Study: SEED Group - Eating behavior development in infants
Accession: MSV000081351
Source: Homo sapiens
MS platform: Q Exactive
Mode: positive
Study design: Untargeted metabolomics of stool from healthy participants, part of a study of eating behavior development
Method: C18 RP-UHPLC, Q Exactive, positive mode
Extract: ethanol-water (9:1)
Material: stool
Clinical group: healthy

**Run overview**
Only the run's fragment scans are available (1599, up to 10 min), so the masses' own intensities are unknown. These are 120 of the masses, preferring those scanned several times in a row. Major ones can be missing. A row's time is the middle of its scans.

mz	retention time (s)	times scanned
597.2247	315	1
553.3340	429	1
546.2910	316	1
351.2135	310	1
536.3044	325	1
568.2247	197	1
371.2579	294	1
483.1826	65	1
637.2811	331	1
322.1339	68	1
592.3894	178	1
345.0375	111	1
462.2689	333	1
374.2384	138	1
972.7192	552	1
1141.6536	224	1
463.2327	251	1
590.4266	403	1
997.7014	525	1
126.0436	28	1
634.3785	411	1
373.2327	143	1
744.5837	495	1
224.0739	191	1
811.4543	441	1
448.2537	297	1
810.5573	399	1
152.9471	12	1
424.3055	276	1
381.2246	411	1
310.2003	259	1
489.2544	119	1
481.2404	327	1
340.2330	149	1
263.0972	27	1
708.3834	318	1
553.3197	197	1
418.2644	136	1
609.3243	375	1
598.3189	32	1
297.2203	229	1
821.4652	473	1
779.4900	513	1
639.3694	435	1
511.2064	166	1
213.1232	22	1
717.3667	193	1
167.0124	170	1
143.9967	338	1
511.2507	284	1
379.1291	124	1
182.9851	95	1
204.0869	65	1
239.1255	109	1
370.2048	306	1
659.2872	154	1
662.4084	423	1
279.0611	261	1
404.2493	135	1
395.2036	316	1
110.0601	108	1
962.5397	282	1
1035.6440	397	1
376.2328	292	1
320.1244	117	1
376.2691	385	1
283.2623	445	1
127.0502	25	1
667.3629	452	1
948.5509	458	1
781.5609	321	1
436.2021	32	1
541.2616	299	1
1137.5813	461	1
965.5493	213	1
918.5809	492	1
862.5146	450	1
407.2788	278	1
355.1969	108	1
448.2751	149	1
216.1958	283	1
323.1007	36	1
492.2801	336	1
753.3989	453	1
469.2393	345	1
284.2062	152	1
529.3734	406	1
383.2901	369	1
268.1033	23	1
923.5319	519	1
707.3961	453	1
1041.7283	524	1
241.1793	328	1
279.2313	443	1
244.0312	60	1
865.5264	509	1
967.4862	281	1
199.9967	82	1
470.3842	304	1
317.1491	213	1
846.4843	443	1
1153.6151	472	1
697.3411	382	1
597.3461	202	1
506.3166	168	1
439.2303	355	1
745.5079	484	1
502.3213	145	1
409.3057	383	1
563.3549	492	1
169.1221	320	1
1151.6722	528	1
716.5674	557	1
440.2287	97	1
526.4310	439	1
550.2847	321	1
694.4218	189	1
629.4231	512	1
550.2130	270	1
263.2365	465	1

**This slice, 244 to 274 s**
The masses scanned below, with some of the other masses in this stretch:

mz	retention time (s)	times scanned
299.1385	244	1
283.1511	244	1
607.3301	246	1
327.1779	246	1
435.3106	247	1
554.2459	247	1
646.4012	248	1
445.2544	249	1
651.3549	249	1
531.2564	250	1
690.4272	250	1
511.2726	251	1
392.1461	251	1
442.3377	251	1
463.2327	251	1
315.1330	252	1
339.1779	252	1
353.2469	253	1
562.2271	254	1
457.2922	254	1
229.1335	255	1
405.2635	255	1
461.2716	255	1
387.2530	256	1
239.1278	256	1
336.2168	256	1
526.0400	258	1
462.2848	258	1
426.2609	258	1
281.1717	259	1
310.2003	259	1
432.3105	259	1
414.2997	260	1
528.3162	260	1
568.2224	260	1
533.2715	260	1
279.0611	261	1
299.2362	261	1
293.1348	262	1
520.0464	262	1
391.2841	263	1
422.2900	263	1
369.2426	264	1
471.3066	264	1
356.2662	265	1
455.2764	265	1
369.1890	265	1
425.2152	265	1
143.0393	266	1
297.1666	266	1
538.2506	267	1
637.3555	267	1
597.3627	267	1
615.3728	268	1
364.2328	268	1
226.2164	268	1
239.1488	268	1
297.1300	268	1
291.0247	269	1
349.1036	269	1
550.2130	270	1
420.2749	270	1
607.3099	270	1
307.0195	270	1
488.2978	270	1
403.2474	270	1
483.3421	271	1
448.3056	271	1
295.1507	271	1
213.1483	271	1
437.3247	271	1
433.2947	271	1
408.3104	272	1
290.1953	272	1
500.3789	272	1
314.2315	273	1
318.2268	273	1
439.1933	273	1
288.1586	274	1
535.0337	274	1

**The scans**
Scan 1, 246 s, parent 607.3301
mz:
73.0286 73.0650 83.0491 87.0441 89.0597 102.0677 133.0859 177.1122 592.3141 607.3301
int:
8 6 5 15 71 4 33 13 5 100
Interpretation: Ion formula probably C29H51O13+. This scan alone may not settle the call. Estimated probability 0.83.
Structure candidates for C29H50O13 [M+H]+, most likely first: O=Cc1ccc(OCCOCCOCCOCCOCCOCCOCCOCCOCCOCCOCCO)cc1 (0.15); none of these (0.85)
Fragment ions: 73.0286 C3H5O2+; 73.0650 C4H9O+; 83.0491 C5H7O+; 87.0441 C4H7O2+; 89.0597 C4H9O2+; 177.1122 C8H17O4+; 607.3301 precursor

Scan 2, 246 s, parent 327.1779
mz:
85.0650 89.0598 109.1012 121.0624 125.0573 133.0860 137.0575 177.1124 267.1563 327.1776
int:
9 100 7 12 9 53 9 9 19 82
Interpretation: C15H28NaO6+; most likely C15H28O6 as [M+Na]+. No structure assigned. Estimated probability 0.78.
Fragment ions: 85.0650 C5H9O+; 89.0598 C4H9O2+; 109.1012 C8H13+; 121.0624 C6H10NaO+; 125.0573 C5H10NaO2+; 137.0575 C6H10NaO2+; 177.1124 C8H17O4+; 267.1563 C13H24NaO4+ (loss of C2H4O2); 327.1776 precursor

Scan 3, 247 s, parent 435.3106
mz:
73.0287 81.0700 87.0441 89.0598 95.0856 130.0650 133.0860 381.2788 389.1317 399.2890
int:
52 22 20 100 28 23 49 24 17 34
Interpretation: Ion formula probably C26H43O5+. Estimated probability 0.81.
Fragment ions: 73.0287 C3H5O2+; 81.0700 C6H9+; 87.0441 C4H7O2+; 95.0856 C7H11+; 381.2788 C26H37O2+ (loss of 3 H2O); 399.2890 C26H39O3+ (loss of 2 H2O)

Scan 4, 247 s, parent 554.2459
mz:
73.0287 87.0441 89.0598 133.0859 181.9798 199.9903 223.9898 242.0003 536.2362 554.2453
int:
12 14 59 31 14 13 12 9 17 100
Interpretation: Mass differences fit H2O to 536.2362. By mass alone: 89.0598 C4H9O2+, 87.0441 C4H7O2+, 73.0287 C3H5O2+. Possible markers: 89.0598 (polyethylene glycol unit). No confident formula. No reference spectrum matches.

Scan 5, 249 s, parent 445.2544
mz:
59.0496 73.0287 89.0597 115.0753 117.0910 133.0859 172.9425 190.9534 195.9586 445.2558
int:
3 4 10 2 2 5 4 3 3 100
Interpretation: Ion formula probably C24H38NaO6+. This ion alone may not settle the call. Estimated probability 0.50.
Fragment ions: 59.0496 C3H7O+; 73.0287 C3H5O2+; 115.0753 C6H11O2+; 117.0910 C6H13O2+; 445.2558 precursor

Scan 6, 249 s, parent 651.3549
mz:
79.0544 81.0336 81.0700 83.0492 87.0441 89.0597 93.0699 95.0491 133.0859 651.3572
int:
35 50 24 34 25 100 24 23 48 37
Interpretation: C29H56NaO14+; most likely C29H56O14 as [M+Na]+. No structure assigned. This ion alone may not settle the call. Estimated probability 0.78.
Fragment ions: 79.0544 C6H7+; 81.0336 C5H5O+; 81.0700 C6H9+; 83.0492 C5H7O+; 87.0441 C4H7O2+; 89.0597 C4H9O2+; 93.0699 C7H9+; 95.0491 C6H7O+; 651.3572 precursor

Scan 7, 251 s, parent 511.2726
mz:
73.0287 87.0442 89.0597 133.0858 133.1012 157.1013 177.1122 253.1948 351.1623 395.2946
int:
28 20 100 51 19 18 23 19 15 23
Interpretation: Ion formula probably C27H43O7S+. This ion alone may not settle the call. Estimated probability 0.61.
Fragment ions: 73.0287 C3H5O2+; 87.0442 C4H7O2+; 157.1013 C12H13+; 253.1948 C19H25+; 351.1623 C19H27O4S+

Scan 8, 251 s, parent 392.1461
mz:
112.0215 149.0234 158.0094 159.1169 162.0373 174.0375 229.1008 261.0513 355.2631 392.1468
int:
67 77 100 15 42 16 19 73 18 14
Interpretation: By mass alone: 159.1169 C12H15+. No confident formula. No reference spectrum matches.

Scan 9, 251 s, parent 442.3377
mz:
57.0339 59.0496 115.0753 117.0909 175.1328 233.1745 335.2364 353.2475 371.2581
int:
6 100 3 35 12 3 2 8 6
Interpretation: Likely PPG (7), CC(O)COC(C)COC(C)COC(C)COC(C)COC(C)COC(C)CO (C21H44O8, [M+NH4]+). Estimated probability 0.86.
Structure candidates for C21H44O8 [M+NH4]+, most likely first: PPG (7), CC(O)COC(C)COC(C)COC(C)COC(C)COC(C)COC(C)CO (0.86); CC(O)COCC(C)OCC(C)OCC(C)OCC(C)OCC(C)OCC(C)O (0.03); none of these (0.11)
Fragment ions: 57.0339 C3H5O+; 59.0496 C3H7O+; 117.0909 C6H13O2+; 175.1328 C9H19O3+

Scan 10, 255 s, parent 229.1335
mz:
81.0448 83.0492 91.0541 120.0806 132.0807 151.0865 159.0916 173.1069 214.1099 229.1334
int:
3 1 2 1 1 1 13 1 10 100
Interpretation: C14H17N2O+; most likely C14H16N2O as [M+H]+. No structure assigned. Estimated probability 0.97.
Structure candidates for C14H16N2O [M+H]+, most likely first: Aureusimine B, CC(C)c1ncc(Cc2ccccc2)[nH]c1=O (0.19); none of these (0.81)
Fragment ions: 81.0448 C4H5N2+; 83.0492 C5H7O+; 91.0541 C7H7+; 120.0806 C8H10N+; 132.0807 C9H10N+ (loss of C5H7NO); 151.0865 C8H11N2O+ (loss of C6H6); 159.0916 C10H11N2+ (loss of C4H6O); 173.1069 C11H13N2+ (loss of C3H4O); 214.1099 C13H14N2O+•; 229.1334 precursor

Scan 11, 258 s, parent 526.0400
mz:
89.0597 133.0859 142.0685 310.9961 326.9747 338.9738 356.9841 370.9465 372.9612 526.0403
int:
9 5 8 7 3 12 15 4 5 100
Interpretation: Likely inorganic or metal-containing ion. Estimated probability 0.80.

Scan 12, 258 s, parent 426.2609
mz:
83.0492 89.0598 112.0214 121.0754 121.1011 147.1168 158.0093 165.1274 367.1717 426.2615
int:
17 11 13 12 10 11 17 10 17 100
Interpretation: By mass alone: 165.1274 C11H17O+, 147.1168 C11H15+, 121.0754 C7H9N2+, 89.0598 C4H9O2+, 83.0492 C5H7O+. Possible markers: 89.0598 (polyethylene glycol unit). No confident formula. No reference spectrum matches.

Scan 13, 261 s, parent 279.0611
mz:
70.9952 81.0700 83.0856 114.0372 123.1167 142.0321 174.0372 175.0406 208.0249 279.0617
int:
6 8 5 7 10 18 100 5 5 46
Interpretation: C13H15N2OS2+; most likely C13H14N2OS2 as [M+H]+. No structure assigned. Estimated probability 0.79.
Structure candidates for C13H14N2OS2 [M+H]+, most likely first: 3-[(2-phenyl-1,3-thiazol-5-yl)methylsulfanyl]propanamide, NC(=O)CCSCc1cnc(-c2ccccc2)s1 (0.10); none of these (0.90)
Fragment ions: 70.9952 C3H3S+; 81.0700 C6H9+; 83.0856 C6H11+; 114.0372 C5H8NS+; 142.0321 C6H8NOS+; 174.0372 C10H8NS+; 208.0249 C10H10NS2+ (loss of C3H5NO); 279.0617 precursor

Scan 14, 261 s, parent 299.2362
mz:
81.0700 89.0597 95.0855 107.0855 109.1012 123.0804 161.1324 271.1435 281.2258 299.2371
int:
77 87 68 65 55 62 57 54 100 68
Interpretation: Ion formula C21H31O+; adduct and structure open. Estimated probability 1.00.
Fragment ions: 81.0700 C6H9+; 95.0855 C7H11+; 107.0855 C8H11+; 109.1012 C8H13+; 123.0804 C8H11O+; 161.1324 C12H17+; 281.2258 C21H29+ (loss of H2O); 299.2371 precursor

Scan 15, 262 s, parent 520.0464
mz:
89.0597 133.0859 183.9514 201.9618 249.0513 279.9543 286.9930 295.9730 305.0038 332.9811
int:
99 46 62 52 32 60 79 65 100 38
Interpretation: By mass alone: 89.0597 C4H9O2+. Possible markers: 89.0597 (polyethylene glycol unit). No confident formula. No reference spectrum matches.

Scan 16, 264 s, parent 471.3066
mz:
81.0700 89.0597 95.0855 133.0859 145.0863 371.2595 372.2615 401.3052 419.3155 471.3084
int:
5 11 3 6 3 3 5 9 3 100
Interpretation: Ion formula C27H44NaO5+; adduct and structure open. This ion alone may not settle the call. Estimated probability 0.93.
Fragment ions: 81.0700 C6H9+; 95.0855 C7H11+; 145.0863 C7H13O3+; 371.2595 C24H35O3+; 401.3052 C26H41O3+ (loss of CH3NaO2); 419.3155 C26H43O4+ (loss of CHNaO); 471.3084 precursor

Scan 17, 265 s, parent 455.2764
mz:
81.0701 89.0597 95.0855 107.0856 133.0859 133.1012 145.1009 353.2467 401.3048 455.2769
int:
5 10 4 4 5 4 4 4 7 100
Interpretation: By mass alone: 145.1009 C11H13+, 107.0856 C8H11+, 95.0855 C7H11+, 89.0597 C4H9O2+, 81.0701 C6H9+. Possible markers: 89.0597 (polyethylene glycol unit). No confident formula. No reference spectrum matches.

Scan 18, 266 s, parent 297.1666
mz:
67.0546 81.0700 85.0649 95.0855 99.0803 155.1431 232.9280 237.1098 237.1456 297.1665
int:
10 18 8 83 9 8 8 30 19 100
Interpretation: C14H26NaO5+; most likely C14H26O5 as [M+Na]+. No structure assigned. This scan alone may not settle the call. Estimated probability 0.75.
Fragment ions: 67.0546 C5H7+; 81.0700 C6H9+; 85.0649 C5H9O+; 95.0855 C7H11+; 99.0803 C6H11O+; 155.1431 C10H19O+; 237.1098 C11H18NaO4+ (loss of C3H8O); 237.1456 C12H22NaO3+ (loss of C2H4O2); 297.1665 precursor

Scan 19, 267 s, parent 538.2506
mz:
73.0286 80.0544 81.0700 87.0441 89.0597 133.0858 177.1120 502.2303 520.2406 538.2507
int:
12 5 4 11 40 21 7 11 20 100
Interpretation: Mass differences fit H2O to 520.2406, 2 H2O to 502.2303. Candidate ion formulas, none certain: C23H40NO13+ 0.80. The first would be C23H39NO13 as [M+H]+. Assuming C23H40NO13+: fragment formulas: 520.2406 C23H38NO12+, 502.2303 C23H36NO11+, 177.1120 C8H17O4+, 89.0597 C4H9O2+, 87.0441 C4H7O2+, 81.0700 C6H9+, 73.0286 C3H5O2+. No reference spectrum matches.

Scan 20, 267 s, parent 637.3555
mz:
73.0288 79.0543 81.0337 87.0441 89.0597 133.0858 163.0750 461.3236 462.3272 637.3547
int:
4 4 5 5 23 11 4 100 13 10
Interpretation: C32H54NaO11+; most likely C32H54O11 as [M+Na]+. No structure assigned. This ion alone may not settle the call. Estimated probability 0.86.
Fragment ions: 73.0288 C3H5O2+; 79.0543 C6H7+; 81.0337 C5H5O+; 87.0441 C4H7O2+; 89.0597 C4H9O2+; 461.3236 C26H46NaO5+; 637.3547 precursor

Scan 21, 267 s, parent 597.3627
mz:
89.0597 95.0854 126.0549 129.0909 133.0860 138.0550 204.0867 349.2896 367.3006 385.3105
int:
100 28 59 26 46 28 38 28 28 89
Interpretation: Ion formula C32H53O10+; adduct and structure open. Estimated probability 0.98.
Fragment ions: 89.0597 C4H9O2+; 95.0854 C7H11+; 129.0909 C7H13O2+; 367.3006 C26H39O+; 385.3105 C26H41O2+

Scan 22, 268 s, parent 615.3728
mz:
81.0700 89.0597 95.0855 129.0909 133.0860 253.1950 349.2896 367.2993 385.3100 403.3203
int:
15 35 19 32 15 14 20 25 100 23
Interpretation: Appears at about the same time as scan 20, and the two masses fit one molecule, C32H54O11, as [M+Na]+ there and [M+H]+ here. So this ion is probably C32H55O11+.
Fragment ions: 81.0700 C6H9+; 89.0597 C4H9O2+; 95.0855 C7H11+; 129.0909 C7H13O2+; 253.1950 C19H25+; 385.3100 C26H41O2+; 403.3203 C26H43O3+

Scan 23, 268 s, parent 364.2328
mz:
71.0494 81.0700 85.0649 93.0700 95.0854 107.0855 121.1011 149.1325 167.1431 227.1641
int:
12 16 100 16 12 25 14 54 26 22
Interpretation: Ion formula probably C17H34NO7+. Estimated probability 0.63.
Fragment ions: 71.0494 C4H7O+; 81.0700 C6H9+; 85.0649 C5H9O+; 93.0700 C7H9+; 95.0854 C7H11+; 107.0855 C8H11+; 149.1325 C11H17+; 167.1431 C11H19O+; 227.1641 C13H23O3+

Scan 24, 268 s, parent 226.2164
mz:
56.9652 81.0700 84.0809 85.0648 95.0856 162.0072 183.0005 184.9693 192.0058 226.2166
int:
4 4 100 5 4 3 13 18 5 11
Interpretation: Ion formula C14H28NO+; adduct and structure open. Estimated probability 0.99.
Fragment ions: 81.0700 C6H9+; 84.0809 C5H10N+; 85.0648 C5H9O+; 226.2166 precursor

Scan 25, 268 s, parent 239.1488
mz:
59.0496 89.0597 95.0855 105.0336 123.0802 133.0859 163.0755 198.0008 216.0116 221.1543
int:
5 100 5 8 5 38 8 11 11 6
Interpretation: [M+H]+ of C10H22O6; probably pentaethylene glycol, OCCOCCOCCOCCOCCO or a near isomer. Estimated probability 0.70.
Structure candidates for C10H22O6 [M+H]+, most likely first: pentaethylene glycol, OCCOCCOCCOCCOCCO (0.33); none of these (0.67)
Fragment ions: 59.0496 C3H7O+; 89.0597 C4H9O2+; 95.0855 C7H11+; 105.0336 C7H5O+; 123.0802 C8H11O+

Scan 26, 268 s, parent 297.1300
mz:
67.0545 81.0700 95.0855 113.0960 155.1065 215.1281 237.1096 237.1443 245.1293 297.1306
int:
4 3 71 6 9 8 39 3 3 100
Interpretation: C13H22NaO6+; most likely C13H22O6 as [M+Na]+. No structure assigned. Estimated probability 0.85.
Structure candidates for C13H22O6 [M+Na]+, most likely first: (3,5-diacetyloxy-2,4-dimethylpentyl) acetate, CC(=O)OCC(C)C(OC(C)=O)C(C)COC(C)=O (0.05); 2,2-bis(acetyloxymethyl)pentyl acetate, CCCC(COC(C)=O)(COC(C)=O)COC(C)=O (0.05); 4,7-diacetyloxyheptyl acetate, CC(=O)OCCCC(CCCOC(C)=O)OC(C)=O (0.04); none of these (0.86)
Fragment ions: 67.0545 C5H7+; 81.0700 C6H9+; 95.0855 C7H11+; 113.0960 C7H13O+; 155.1065 C9H15O2+; 215.1281 C11H19O4+ (loss of C2H3NaO2); 237.1096 C11H18NaO4+ (loss of C2H4O2); 297.1306 precursor

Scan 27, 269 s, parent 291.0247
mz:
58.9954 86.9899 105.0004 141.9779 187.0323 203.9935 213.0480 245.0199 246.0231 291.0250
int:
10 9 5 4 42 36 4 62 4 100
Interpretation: Mass differences fit CH2O2 to 245.0199. Candidate ion formulas, none certain: C13H11N2O2S2+ 0.65. The first would be C13H10N2O2S2 as [M+H]+. Assuming C13H11N2O2S2+: assigned ions: 245.0199 C12H9N2S2+, 213.0480 C12H9N2S+, 203.9935 C10H6NS2+, 187.0323 C10H7N2S+, 141.9779 C5H4NS2+, 105.0004 C3H5O2S+, 86.9899 C3H3OS+, 58.9954 C2H3S+. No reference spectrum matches.

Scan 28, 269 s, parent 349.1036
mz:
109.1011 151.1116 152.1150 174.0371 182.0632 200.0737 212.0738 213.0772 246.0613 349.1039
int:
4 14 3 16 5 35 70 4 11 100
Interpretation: Ion formula probably C17H21N2O2S2+. Estimated probability 0.55.
Fragment ions: 109.1011 C8H13+; 151.1116 C10H15O+; 174.0371 C10H8NS+; 182.0632 C9H12NOS+; 200.0737 C9H14NO2S+; 212.0738 C10H14NO2S+; 246.0613 C10H16NO2S2+; 349.1039 precursor

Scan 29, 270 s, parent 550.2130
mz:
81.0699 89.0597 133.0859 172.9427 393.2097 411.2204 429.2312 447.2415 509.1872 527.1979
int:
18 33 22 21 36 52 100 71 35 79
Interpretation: By mass alone: 89.0597 C4H9O2+, 81.0699 C6H9+. Possible markers: 89.0597 (polyethylene glycol unit). No confident formula. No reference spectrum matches.

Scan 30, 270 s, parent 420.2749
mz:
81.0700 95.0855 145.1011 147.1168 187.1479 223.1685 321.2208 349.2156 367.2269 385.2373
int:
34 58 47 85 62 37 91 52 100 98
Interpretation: [M+NH4]+ of C24H34O5; probably Dehydrocholic acid, CC(CCC(=O)O)C1CCC2C3C(=O)CC4CC(=O)CCC4(C)C3CC(=O)C12C or a near isomer. Estimated probability 0.82.
Structure candidates for C24H34O5 [M+NH4]+, most likely first: Dehydrocholic acid, CC(CCC(=O)O)C1CCC2C3C(=O)CC4CC(=O)CCC4(C)C3CC(=O)C12C (0.18); CC(CCC(=O)O)C1CCC2C3CC(=O)C4CC(=O)CCC4(C)C3CC(=O)C12C (0.09); 3,12,15-Trioxo-5beta-cholan-24-oic Acid, CC(CCC(=O)O)C1CC(=O)C2C3CCC4CC(=O)CCC4(C)C3CC(=O)C12C (0.03); CC(CCC(=O)O)C1CCC2C3C(=O)CC4CC(O)CCC45CC35CC(=O)C12C (0.03); none of these (0.67)
Fragment ions: 81.0700 C6H9+; 95.0855 C7H11+; 145.1011 C11H13+; 147.1168 C11H15+; 187.1479 C14H19+; 223.1685 C14H23O2+; 321.2208 C23H29O+; 349.2156 C24H29O2+; 367.2269 C24H31O3+ (loss of 2 H2O + NH3); 385.2373 C24H33O4+ (loss of H2O + NH3)

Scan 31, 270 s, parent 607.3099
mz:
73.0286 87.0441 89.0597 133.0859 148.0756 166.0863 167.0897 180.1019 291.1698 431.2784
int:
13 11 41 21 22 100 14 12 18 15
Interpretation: C33H43N4O7+; most likely C33H42N4O7 as [M+H]+. No structure assigned. Estimated probability 0.89. Likely class: Tetrapyrroles and derivatives.
Fragment ions: 73.0286 C3H5O2+; 87.0441 C4H7O2+; 148.0756 C9H10NO+; 166.0863 C9H12NO2+; 180.1019 C10H14NO2+; 291.1698 C16H23N2O3+; 431.2784 C26H39O5+

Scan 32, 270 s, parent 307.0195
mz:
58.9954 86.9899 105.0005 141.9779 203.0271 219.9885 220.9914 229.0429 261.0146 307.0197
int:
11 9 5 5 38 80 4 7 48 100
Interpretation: Tentatively O=C(O)C1CSC(c2csc(-c3ccccc3O)n2)=N1 (C13H10N2O3S2, [M+H]+). Estimated probability 0.55.
Structure candidates for C13H10N2O3S2 [M+H]+, most likely first: O=C(O)C1CSC(c2csc(-c3ccccc3O)n2)=N1 (0.55); C=COc1ccc2nc(C3=NC(C(=O)O)CS3)sc2c1 (0.06); O=C(O)C1CSC(C=Cc2nc3ccc(O)cc3s2)=N1 (0.03); none of these (0.36)
Fragment ions: 58.9954 C2H3S+; 86.9899 C3H3OS+; 105.0005 C3H5O2S+; 141.9779 C5H4NS2+; 203.0271 C10H7N2OS+; 219.9885 C10H6NOS2+ (loss of C3H5NO2); 229.0429 C12H9N2OS+ (loss of CH2O2S); 261.0146 C12H9N2OS2+ (loss of CH2O2); 307.0197 precursor

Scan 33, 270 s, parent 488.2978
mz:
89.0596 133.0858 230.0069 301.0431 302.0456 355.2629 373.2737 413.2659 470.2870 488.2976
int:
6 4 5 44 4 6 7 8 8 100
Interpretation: Ion formula probably C26H43NNaO6+.

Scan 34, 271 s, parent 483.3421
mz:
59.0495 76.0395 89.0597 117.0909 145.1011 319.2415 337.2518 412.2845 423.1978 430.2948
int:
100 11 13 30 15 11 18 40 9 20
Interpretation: [M+NH4]+ of C26H43NO6; probably glycocholic acid, CC(CCC(=O)NCC(=O)O)C1CCC2C3C(O)CC4CC(O)CCC4(C)C3CC(O)C12C or a near isomer. Estimated probability 0.75.
Structure candidates for C26H43NO6 [M+NH4]+, most likely first: glycocholic acid, CC(CCC(=O)NCC(=O)O)C1CCC2C3C(O)CC4CC(O)CCC4(C)C3CC(O)C12C (0.09); CC(CCC(=O)NCC(=O)O)C1CCC2C3(O)CCC4CC(O)CCC4(C)C3CC(O)C12C (0.05); none of these (0.86)
Fragment ions: 59.0495 C3H7O+; 76.0395 C2H6NO2+; 117.0909 C6H13O2+; 145.1011 C11H13+; 319.2415 C24H31+; 337.2518 C24H33O+; 412.2845 C26H38NO3+; 430.2948 C26H40NO4+ (loss of 2 H2O + NH3)

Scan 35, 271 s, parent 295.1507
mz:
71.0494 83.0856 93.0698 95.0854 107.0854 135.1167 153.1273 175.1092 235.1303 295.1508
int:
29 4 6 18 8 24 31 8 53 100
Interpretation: C14H24NaO5+; most likely C14H24O5 as [M+Na]+. No structure assigned. This scan alone may not settle the call. Estimated probability 0.81.
Fragment ions: 71.0494 C4H7O+; 83.0856 C6H11+; 93.0698 C7H9+; 95.0854 C7H11+; 107.0854 C8H11+; 135.1167 C10H15+; 153.1273 C10H17O+; 175.1092 C10H16NaO+; 235.1303 C12H20NaO3+ (loss of C2H4O2); 295.1508 precursor

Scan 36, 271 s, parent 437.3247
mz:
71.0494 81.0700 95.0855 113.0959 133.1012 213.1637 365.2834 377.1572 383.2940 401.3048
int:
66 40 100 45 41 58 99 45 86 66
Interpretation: C26H45O5+; most likely C26H44O5 as [M+H]+. No structure assigned. Estimated probability 0.75. Likely class: Steroids and steroid derivatives.
Fragment ions: 71.0494 C4H7O+; 81.0700 C6H9+; 95.0855 C7H11+; 113.0959 C7H13O+; 213.1637 C16H21+; 365.2834 C26H37O+; 383.2940 C26H39O2+ (loss of 3 H2O); 401.3048 C26H41O3+ (loss of 2 H2O)

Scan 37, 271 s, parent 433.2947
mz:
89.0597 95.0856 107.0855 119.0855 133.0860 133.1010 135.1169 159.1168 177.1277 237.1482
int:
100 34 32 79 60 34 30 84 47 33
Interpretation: Ion formula probably C26H41O5+. Estimated probability 0.53.
Fragment ions: 95.0856 C7H11+; 107.0855 C8H11+; 119.0855 C9H11+; 135.1169 C10H15+; 159.1168 C12H15+; 177.1277 C12H17O+; 237.1482 C14H21O3+

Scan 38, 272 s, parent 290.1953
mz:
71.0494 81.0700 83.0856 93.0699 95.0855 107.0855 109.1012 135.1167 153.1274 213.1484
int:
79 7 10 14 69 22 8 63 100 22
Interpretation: Appears at about the same time as scan 35, and the two masses fit one molecule, C14H24O5, as [M+Na]+ there and [M+NH4]+ here. That would make the ion C14H28NO5+.
Fragment ions: 71.0494 C4H7O+; 81.0700 C6H9+; 83.0856 C6H11+; 93.0699 C7H9+; 95.0855 C7H11+; 107.0855 C8H11+; 109.1012 C8H13+; 135.1167 C10H15+; 153.1274 C10H17O+; 213.1484 C12H21O3+ (loss of C2H7NO2)

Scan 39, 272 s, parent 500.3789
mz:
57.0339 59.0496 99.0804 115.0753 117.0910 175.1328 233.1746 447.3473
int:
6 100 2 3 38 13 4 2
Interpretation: Likely PPG (8), CC(O)COC(C)COC(C)COC(C)COC(C)COC(C)COC(C)COC(C)CO (C24H50O9, [M+NH4]+). Estimated probability 0.72.
Structure candidates for C24H50O9 [M+NH4]+, most likely first: PPG (8), CC(O)COC(C)COC(C)COC(C)COC(C)COC(C)COC(C)COC(C)CO (0.72); CC(O)COC(C)COC(C)COC(C)COCC(C)OCC(C)OCC(C)OCC(C)O (0.06); none of these (0.22)
Fragment ions: 57.0339 C3H5O+; 59.0496 C3H7O+; 117.0910 C6H13O2+; 175.1328 C9H19O3+

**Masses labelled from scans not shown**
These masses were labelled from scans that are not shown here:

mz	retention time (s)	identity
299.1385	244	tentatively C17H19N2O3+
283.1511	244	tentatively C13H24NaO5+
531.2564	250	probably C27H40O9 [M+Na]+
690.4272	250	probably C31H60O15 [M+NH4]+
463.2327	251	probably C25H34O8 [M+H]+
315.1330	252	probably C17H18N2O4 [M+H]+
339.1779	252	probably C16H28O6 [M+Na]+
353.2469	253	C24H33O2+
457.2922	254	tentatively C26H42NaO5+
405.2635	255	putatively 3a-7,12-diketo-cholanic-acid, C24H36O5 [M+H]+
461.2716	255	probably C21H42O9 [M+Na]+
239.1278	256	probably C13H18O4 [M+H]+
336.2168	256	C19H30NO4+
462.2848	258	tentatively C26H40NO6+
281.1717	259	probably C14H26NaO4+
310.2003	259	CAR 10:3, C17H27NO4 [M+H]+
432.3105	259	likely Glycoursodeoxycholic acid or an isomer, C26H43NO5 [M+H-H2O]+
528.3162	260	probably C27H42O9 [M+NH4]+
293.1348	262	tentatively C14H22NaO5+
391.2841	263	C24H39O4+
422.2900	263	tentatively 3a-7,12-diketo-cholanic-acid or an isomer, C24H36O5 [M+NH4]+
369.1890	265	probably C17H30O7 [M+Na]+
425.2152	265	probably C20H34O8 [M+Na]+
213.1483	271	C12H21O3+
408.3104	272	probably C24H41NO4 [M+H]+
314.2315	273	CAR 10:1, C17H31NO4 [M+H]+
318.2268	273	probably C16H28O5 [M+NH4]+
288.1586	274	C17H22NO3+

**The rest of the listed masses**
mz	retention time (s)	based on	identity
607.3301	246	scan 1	tentatively C29H51O13+
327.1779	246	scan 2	probably C15H28O6 [M+Na]+
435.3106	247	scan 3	tentatively C26H43O5+
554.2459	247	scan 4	not assigned
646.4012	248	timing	probably [M+NH4]+ of the molecule that gives 651.3549 (C29H56O14)
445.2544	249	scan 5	tentatively C24H38NaO6+
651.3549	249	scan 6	probably C29H56O14 [M+Na]+
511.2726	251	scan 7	tentatively C27H43O7S+
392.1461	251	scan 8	not assigned
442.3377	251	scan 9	likely PPG (7), C21H44O8 [M+NH4]+, usually a lab contaminant
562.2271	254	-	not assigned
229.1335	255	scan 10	probably C14H16N2O [M+H]+
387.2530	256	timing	probably [M+H-H2O]+ of the molecule that gives 405.2635 (putatively 3a-7,12-diketo-cholanic-acid)
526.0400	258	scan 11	probably an inorganic or metal-containing ion
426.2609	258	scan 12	not assigned
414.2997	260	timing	probably [M+H-2H2O]+ of the molecule that gives 432.3105 (likely Glycoursodeoxycholic acid or an isomer)
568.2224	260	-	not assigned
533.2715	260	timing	probably [M+Na]+ of the molecule that gives 528.3162 (C27H42O9)
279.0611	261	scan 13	probably C13H14N2OS2 [M+H]+
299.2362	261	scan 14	C21H31O+
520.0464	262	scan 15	not assigned
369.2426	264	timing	probably [M+H-2H2O]+ of the molecule that gives 422.2900 (tentatively 3a-7,12-diketo-cholanic-acid or an isomer)
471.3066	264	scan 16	probably C27H44NaO5+
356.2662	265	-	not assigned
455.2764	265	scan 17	not assigned
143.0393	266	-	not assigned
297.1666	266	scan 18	probably C14H26O5 [M+Na]+
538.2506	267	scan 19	not assigned
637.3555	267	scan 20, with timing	probably [M+Na]+ of the molecule that gives 615.3728 (C32H54O11)
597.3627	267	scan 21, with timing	probably [M+H-H2O]+ of the molecule that gives 615.3728 (C32H54O11)
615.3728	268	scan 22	probably C32H54O11 [M+H]+
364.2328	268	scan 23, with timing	probably [M+NH4]+ of the molecule that gives 369.1890 (C17H30O7)
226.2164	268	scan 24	C14H28NO+
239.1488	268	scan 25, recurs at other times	likely pentaethylene glycol or an isomer, C10H22O6 [M+H]+, usually a lab contaminant (perhaps background, or a peak's tail)
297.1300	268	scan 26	probably C13H22O6 [M+Na]+
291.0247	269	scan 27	not assigned
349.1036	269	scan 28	tentatively C17H21N2O2S2+
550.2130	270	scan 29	not assigned
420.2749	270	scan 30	likely Dehydrocholic acid or an isomer, C24H34O5 [M+NH4]+
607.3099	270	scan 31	probably C33H42N4O7 [M+H]+
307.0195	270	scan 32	tentatively O=C(O)C1CSC(c2csc(-c3ccccc3O)n2)=N1, C13H10N2O3S2 [M+H]+
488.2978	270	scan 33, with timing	probably [M+Na]+ of the molecule that gives 483.3421 (likely glycocholic acid or an isomer)
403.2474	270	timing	probably [M+H]+ of the molecule that gives 420.2749 (likely Dehydrocholic acid or an isomer)
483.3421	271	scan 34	likely glycocholic acid or an isomer, C26H43NO6 [M+NH4]+
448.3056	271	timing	probably [M+H-H2O]+ of the molecule that gives 483.3421 (likely glycocholic acid or an isomer)
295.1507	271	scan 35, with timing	probably [M+Na]+ of the molecule that gives 290.1953 (C14H24O5)
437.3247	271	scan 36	probably C26H44O5 [M+H]+
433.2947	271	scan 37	tentatively C26H41O5+
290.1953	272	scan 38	probably C14H24O5 [M+NH4]+
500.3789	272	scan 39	likely PPG (8), C24H50O9 [M+NH4]+, usually a lab contaminant
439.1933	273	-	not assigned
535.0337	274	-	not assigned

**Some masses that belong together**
- At 249 s, 2 masses probably come from one molecule, C29H56O14: 651.3549 [M+Na]+ and 646.4012 [M+NH4]+.
- At 255 s, 2 masses probably come from one molecule, putatively 3a-7,12-diketo-cholanic-acid (C24H36O5): 405.2635 [M+H]+ and 387.2530 [M+H-H2O]+.
- At 259 s, 2 masses probably come from one molecule, likely Glycoursodeoxycholic acid or an isomer (C26H43NO5): 432.3105 [M+H-H2O]+ and 414.2997 [M+H-2H2O]+.
- At 260 s, 2 masses probably come from one molecule, C27H42O9: 528.3162 [M+NH4]+ and 533.2715 [M+Na]+.
- At 263 s, 2 masses probably come from one molecule, tentatively 3a-7,12-diketo-cholanic-acid or an isomer (C24H36O5): 422.2900 [M+NH4]+ and 369.2426 [M+H-2H2O]+.
- At 265 s, 2 masses probably come from one molecule, C17H30O7: 369.1890 [M+Na]+ and 364.2328 [M+NH4]+.
- At 268 s, 3 masses probably come from one molecule, C32H54O11: 615.3728 [M+H]+, 637.3555 [M+Na]+ and 597.3627 [M+H-H2O]+.
- At 270 s, 2 masses probably come from one molecule, likely Dehydrocholic acid or an isomer (C24H34O5): 420.2749 [M+NH4]+ and 403.2474 [M+H]+.
- At 271 s, 3 masses probably come from one molecule, likely glycocholic acid or an isomer (C26H43NO6): 483.3421 [M+NH4]+, 488.2978 [M+Na]+ and 448.3056 [M+H-H2O]+.
- At 272 s, 2 masses probably come from one molecule, C14H24O5: 290.1953 [M+NH4]+ and 295.1507 [M+Na]+.